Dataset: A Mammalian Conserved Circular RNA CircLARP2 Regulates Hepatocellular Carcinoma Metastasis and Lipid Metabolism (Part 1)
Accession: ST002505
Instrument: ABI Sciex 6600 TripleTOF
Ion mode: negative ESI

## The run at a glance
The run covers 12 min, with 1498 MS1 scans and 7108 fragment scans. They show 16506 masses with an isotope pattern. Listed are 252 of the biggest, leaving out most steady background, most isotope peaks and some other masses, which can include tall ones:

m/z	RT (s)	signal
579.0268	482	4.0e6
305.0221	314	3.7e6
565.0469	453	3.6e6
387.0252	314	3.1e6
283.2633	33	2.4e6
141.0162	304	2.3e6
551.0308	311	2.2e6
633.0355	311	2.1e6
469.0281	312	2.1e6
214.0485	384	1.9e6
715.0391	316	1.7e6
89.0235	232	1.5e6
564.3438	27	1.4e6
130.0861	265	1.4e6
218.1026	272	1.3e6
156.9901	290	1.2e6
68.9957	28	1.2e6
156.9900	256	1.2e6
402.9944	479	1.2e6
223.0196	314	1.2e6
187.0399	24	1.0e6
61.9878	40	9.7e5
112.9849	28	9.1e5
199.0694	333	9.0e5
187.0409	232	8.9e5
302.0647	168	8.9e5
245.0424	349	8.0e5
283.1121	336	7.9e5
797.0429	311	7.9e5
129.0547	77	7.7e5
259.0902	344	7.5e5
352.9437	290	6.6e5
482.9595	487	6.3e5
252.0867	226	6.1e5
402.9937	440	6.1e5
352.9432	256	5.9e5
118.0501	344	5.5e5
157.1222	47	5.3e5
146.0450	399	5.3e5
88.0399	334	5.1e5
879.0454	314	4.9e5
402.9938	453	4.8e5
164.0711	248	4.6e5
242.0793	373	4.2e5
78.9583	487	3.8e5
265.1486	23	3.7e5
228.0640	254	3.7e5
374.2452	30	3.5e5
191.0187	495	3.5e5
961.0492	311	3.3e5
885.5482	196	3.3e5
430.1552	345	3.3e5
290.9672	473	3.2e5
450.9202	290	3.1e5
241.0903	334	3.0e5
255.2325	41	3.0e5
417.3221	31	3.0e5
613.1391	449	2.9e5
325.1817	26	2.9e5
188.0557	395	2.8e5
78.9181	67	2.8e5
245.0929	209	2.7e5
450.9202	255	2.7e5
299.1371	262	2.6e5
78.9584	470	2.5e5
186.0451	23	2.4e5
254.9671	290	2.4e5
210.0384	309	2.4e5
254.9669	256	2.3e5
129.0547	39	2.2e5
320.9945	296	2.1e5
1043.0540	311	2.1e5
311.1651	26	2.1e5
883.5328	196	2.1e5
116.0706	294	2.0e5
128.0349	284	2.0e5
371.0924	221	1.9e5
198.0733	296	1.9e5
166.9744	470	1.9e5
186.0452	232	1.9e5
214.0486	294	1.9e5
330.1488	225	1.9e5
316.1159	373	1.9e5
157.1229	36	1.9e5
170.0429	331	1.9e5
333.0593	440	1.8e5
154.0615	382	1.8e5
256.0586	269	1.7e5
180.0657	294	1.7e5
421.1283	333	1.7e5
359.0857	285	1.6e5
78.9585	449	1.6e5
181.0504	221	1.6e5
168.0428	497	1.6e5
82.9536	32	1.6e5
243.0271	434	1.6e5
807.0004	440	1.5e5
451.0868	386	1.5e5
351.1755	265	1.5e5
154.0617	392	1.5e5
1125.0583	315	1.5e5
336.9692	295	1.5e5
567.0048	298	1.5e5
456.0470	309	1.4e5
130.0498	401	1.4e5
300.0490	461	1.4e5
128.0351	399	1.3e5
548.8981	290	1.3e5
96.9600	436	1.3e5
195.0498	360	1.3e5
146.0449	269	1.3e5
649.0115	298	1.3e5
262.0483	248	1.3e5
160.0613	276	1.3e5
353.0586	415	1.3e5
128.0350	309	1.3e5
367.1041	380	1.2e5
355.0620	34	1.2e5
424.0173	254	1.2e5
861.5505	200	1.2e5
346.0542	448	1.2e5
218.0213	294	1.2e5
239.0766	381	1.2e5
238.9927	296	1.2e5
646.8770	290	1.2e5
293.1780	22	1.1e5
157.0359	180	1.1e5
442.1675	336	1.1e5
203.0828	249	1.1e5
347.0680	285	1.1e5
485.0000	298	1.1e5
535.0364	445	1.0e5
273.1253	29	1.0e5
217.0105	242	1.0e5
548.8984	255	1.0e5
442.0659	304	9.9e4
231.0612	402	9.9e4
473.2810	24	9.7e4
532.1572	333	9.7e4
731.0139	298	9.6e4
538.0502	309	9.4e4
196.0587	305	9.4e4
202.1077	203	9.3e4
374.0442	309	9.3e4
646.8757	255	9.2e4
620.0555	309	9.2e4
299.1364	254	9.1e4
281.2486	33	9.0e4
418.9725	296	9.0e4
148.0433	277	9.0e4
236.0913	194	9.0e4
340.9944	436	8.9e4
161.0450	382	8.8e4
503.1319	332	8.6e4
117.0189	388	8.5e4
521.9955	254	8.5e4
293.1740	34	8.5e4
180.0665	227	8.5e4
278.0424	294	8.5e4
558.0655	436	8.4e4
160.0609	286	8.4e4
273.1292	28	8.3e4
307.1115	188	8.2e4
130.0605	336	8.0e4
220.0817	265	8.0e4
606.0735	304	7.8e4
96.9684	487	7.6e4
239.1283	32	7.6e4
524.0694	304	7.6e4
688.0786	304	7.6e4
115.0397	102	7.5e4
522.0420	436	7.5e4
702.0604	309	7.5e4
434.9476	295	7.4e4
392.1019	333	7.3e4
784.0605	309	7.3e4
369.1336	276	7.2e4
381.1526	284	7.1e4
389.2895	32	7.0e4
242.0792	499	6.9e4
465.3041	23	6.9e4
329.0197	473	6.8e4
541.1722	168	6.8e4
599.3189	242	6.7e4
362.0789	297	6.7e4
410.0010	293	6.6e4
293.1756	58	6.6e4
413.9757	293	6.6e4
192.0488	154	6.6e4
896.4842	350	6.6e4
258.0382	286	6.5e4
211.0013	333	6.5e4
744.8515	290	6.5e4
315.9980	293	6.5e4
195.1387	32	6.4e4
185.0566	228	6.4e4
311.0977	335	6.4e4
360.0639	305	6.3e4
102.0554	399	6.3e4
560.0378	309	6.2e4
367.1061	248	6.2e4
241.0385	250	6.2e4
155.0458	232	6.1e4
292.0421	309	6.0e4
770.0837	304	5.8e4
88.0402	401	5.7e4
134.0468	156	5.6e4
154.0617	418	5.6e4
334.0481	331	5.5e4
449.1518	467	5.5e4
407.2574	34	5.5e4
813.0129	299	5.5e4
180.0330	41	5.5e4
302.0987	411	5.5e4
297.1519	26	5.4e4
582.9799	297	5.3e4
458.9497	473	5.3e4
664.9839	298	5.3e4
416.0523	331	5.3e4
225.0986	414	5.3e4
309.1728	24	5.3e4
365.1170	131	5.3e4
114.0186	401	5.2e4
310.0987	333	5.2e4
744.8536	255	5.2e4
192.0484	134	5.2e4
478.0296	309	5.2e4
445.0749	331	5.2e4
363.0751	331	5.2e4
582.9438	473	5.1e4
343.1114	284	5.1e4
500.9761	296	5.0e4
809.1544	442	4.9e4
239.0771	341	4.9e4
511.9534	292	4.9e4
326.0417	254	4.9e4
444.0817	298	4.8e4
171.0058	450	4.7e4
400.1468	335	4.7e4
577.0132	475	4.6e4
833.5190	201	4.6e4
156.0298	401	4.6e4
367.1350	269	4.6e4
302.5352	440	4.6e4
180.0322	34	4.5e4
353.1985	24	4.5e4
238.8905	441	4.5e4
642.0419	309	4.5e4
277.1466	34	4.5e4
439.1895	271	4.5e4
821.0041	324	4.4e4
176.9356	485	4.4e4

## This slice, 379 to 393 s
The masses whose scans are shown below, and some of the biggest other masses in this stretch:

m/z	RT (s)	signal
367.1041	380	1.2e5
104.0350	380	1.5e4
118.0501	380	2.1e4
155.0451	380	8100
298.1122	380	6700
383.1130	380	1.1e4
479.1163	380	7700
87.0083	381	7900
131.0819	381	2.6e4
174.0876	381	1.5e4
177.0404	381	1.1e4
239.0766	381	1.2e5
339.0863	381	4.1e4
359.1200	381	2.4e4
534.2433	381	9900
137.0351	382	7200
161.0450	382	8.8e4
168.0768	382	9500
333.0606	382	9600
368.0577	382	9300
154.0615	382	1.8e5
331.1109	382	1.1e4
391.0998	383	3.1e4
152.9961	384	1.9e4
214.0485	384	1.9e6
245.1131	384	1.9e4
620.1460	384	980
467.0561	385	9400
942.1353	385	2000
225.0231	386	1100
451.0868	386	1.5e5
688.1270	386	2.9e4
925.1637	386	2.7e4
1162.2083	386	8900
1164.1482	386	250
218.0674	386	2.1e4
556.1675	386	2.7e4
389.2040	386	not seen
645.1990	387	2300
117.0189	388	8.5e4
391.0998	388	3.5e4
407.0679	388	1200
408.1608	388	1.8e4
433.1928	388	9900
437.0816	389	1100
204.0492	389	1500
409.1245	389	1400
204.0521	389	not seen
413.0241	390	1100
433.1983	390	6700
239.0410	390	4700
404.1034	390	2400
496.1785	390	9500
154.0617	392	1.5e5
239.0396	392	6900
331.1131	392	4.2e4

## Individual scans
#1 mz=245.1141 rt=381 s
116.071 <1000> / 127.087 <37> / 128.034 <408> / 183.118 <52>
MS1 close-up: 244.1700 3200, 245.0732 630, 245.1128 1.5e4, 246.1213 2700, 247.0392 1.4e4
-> Ion formula C10H17N2O5-; adduct and structure open. Confidence 1.00. Class: Carboxylic acids and derivatives.
Assigned peaks: 116.071: C5H10NO2-; 128.034: C5H6NO3-

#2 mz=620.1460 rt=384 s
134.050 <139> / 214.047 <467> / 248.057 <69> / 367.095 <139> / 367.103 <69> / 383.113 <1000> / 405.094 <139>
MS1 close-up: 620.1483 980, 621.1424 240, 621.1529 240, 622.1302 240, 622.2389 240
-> Candidate ion formulas, none certain: C17H35NO21P- 0.09.

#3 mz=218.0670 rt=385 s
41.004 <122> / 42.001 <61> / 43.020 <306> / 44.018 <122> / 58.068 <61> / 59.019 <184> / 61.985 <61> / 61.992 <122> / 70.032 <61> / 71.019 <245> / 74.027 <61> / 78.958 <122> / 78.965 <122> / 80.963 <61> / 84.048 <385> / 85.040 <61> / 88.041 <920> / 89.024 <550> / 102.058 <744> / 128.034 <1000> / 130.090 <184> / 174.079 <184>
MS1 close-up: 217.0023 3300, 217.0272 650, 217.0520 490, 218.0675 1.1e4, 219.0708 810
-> Ion formula C8H12NO6-; adduct and structure open. Confidence 1.00. Class: Carboxylic acids and derivatives.
Assigned peaks: 41.004: C2HO-; 43.020: C2H3O-; 88.041: C3H6NO2-; 89.024: C3H5O3-; 128.034: C5H6NO3-

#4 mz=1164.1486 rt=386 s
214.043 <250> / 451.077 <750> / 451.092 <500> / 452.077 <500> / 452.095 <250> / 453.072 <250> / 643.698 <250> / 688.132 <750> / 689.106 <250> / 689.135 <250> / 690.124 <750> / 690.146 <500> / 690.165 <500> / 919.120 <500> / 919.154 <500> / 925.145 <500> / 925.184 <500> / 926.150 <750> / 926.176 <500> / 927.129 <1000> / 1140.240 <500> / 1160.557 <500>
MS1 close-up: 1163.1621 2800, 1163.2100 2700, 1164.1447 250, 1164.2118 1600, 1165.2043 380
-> Unknown. The spectrum may be mixed.

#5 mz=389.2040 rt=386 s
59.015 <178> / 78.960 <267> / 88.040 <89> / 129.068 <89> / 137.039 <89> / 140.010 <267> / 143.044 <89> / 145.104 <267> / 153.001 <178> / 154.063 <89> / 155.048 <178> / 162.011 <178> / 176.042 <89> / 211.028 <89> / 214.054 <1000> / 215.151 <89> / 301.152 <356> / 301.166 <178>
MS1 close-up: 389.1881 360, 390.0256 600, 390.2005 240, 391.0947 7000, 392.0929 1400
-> Fragments with one fitting formula: 88.040 C3H6NO2-, 59.015 C2H3O2-.

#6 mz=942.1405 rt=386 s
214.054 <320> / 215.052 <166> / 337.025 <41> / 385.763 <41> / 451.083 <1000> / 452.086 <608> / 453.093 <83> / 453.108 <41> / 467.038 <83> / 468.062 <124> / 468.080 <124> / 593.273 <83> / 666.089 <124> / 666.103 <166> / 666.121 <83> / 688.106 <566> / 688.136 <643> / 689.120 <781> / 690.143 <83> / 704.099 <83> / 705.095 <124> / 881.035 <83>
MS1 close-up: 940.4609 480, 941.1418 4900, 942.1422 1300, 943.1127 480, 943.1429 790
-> Best ion formula, uncertain: C27H43N7O22P3S-. Confidence 0.58.

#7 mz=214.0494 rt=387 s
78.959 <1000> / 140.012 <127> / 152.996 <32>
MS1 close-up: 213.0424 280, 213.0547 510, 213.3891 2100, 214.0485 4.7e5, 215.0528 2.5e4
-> Ion formula C5H13NO6P-; adduct and structure open. Confidence 1.00. Class: Glycerophospholipids.
Assigned peaks: 78.959: O3P-; 140.012: C2H7NO4P-

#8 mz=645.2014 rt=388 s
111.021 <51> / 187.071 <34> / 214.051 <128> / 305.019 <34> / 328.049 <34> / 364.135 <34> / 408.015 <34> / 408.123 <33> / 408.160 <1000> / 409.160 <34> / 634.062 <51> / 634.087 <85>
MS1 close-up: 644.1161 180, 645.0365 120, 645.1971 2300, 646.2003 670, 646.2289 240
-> No annotation.

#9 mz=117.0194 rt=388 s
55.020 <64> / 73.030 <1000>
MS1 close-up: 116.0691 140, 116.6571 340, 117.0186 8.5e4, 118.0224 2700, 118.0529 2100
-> Ion formula C4H5O4-; adduct and structure open. Confidence 1.00.
Assigned peaks: 55.020: C3H3O-; 73.030: C3H5O2-

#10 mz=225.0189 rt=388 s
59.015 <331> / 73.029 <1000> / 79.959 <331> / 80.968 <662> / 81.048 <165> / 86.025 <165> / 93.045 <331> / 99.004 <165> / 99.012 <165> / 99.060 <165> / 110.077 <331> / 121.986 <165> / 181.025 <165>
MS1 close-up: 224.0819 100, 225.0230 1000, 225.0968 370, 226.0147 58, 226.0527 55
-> Fragments with one fitting formula: 86.025 C3H4NO2-, 73.029 C3H5O2-, 59.015 C2H3O2-.

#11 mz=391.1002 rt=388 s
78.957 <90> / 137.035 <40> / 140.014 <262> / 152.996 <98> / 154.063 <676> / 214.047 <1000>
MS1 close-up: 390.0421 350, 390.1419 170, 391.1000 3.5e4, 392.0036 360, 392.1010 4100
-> Candidate ion formulas, none certain: C17H20N4O3PS- 0.34; C13H20N4O8P- 0.13.

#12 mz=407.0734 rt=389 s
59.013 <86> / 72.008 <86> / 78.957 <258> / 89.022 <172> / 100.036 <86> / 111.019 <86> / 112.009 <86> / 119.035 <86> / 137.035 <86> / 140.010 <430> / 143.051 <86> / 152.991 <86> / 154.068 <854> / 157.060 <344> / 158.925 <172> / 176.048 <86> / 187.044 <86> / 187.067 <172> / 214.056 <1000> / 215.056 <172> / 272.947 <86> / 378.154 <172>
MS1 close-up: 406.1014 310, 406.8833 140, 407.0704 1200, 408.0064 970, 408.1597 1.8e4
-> Fragments with one fitting formula: 111.019 C4H3N2O2-, 72.008 C2H2NO2-, 59.013 C2H3O2-.

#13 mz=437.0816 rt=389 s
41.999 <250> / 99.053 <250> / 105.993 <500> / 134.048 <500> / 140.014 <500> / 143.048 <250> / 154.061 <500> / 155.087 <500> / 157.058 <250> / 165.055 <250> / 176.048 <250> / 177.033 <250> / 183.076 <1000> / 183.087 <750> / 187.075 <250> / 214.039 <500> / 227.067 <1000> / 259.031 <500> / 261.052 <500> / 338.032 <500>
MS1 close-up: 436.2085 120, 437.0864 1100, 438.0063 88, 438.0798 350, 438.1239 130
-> Precursor loses C6H8O6 to 261.052. Fragments with one fitting formula: 155.087 C12H11-.

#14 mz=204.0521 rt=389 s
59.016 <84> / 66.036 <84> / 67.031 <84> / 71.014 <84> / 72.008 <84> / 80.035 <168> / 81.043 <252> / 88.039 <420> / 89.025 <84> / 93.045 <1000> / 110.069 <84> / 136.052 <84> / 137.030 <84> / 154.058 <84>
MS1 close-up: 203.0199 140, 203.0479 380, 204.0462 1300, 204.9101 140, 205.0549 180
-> Best ion formula, uncertain: C7H10NO6-. This scan alone may not settle the call. Much of the strong signal is not assigned to this ion.

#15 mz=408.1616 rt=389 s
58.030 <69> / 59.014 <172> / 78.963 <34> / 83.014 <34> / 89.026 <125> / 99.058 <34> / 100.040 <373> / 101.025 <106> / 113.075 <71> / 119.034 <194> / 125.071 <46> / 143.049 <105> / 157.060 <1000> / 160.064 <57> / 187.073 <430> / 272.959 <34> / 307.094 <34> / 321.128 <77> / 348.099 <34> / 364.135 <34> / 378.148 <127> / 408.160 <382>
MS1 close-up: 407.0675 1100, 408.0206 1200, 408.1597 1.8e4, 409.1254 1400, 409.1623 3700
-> Fragments with one fitting formula: 101.025 C4H5O3-, 59.014 C2H3O2-, 58.030 C2H4NO-.

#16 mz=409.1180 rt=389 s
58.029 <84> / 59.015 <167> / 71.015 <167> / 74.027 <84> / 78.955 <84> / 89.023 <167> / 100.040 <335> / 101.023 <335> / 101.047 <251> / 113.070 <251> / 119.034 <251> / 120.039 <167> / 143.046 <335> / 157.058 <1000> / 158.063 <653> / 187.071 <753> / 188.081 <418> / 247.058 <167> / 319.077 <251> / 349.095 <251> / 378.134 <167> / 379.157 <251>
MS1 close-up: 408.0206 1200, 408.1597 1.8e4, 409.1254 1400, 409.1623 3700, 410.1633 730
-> Precursor loses C2H4O2 to 349.095. Fragments with one fitting formula: 89.023 C3H5O3-, 71.015 C3H3O2-, 59.015 C2H3O2-, 58.029 C2H4NO-. Often a marker: 89.023 (lactate); isomers are possible.

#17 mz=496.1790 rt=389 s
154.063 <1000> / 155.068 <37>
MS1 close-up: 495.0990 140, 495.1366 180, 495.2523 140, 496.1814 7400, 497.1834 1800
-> Candidate ion formulas, none certain: C18H30N3O13- 0.11.

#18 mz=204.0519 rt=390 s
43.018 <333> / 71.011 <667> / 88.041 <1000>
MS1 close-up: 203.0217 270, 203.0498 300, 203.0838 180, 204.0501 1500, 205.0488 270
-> Best ion formula, uncertain: C7H10NO6-. This scan alone may not settle the call. Confidence 0.83.
Assigned peaks: 43.018: C2H3O-; 88.041: C3H6NO2-

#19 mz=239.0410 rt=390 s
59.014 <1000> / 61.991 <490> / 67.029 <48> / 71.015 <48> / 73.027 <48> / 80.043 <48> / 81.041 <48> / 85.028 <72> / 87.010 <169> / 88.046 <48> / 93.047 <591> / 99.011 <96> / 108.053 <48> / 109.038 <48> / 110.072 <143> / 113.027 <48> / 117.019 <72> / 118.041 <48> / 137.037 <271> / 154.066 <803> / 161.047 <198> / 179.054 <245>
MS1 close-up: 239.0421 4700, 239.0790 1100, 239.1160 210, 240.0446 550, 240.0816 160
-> Ion formula C7H11O9-; adduct and structure open. This ion alone may not settle the call. Much of the strong signal is not assigned to this ion.

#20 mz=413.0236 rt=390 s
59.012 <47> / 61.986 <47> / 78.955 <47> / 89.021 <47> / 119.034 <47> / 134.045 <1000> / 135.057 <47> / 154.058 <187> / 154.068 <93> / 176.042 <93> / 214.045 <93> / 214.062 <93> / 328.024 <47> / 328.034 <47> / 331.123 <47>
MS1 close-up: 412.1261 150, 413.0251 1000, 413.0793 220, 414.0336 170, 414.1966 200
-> Candidate ion formulas, none certain: C14H13N4O7S2- 0.25.

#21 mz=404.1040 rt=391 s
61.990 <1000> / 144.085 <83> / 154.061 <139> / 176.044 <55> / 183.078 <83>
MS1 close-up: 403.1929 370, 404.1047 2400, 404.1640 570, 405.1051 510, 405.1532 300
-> Unknown.

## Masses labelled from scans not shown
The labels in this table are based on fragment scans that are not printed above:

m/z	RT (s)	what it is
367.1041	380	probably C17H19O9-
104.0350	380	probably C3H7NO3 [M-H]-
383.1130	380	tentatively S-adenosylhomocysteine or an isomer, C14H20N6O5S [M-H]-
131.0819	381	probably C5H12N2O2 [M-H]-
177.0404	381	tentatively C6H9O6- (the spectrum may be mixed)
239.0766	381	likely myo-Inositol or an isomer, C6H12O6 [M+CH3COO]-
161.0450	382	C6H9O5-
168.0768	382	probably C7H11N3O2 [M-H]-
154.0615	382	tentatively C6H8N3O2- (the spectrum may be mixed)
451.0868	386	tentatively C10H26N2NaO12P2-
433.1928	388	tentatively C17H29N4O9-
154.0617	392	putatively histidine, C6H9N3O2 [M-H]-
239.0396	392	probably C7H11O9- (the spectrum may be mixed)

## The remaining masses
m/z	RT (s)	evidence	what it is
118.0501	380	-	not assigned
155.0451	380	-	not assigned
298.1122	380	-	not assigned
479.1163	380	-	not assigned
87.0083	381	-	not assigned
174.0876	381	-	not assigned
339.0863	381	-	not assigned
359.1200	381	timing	probably [2M-H]- of the molecule that gives 239.0766 (likely myo-Inositol or an isomer)
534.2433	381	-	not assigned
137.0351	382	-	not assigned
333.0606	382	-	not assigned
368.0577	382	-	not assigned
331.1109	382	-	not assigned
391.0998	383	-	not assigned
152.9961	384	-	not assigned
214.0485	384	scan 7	C5H13NO6P-
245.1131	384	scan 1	C10H17N2O5-
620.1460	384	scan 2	not assigned
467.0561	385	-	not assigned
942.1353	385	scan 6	tentatively C27H43N7O22P3S-
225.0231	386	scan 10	not assigned
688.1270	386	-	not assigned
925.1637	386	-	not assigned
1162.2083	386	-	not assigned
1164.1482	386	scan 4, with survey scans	probably an isotope peak of 1163.1630
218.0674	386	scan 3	C8H12NO6-
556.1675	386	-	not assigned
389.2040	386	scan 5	not assigned
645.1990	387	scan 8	not assigned
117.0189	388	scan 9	C4H5O4-
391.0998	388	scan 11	not assigned
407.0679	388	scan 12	not assigned
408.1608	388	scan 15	not assigned
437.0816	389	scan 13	not assigned
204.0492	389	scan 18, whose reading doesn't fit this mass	not assigned
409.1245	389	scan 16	not assigned
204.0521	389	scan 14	tentatively C7H10NO6- (the spectrum may be mixed) (not in the survey scan, so doubtful)
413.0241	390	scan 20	not assigned
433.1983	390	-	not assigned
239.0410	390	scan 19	probably C7H11O9- (the spectrum may be mixed)
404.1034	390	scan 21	not assigned
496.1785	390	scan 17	not assigned
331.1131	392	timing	probably [2M+Na-2H]- of the molecule that gives 154.0617 (putatively histidine)

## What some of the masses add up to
- At 381 s, 2 masses probably come from one molecule, likely myo-Inositol or an isomer (C6H12O6): 239.0766 [M+CH3COO]- and 359.1200 [2M-H]-.
- At 392 s, 2 masses probably come from one molecule, putatively histidine (C6H9N3O2): 154.0617 [M-H]- and 331.1131 [2M+Na-2H]-.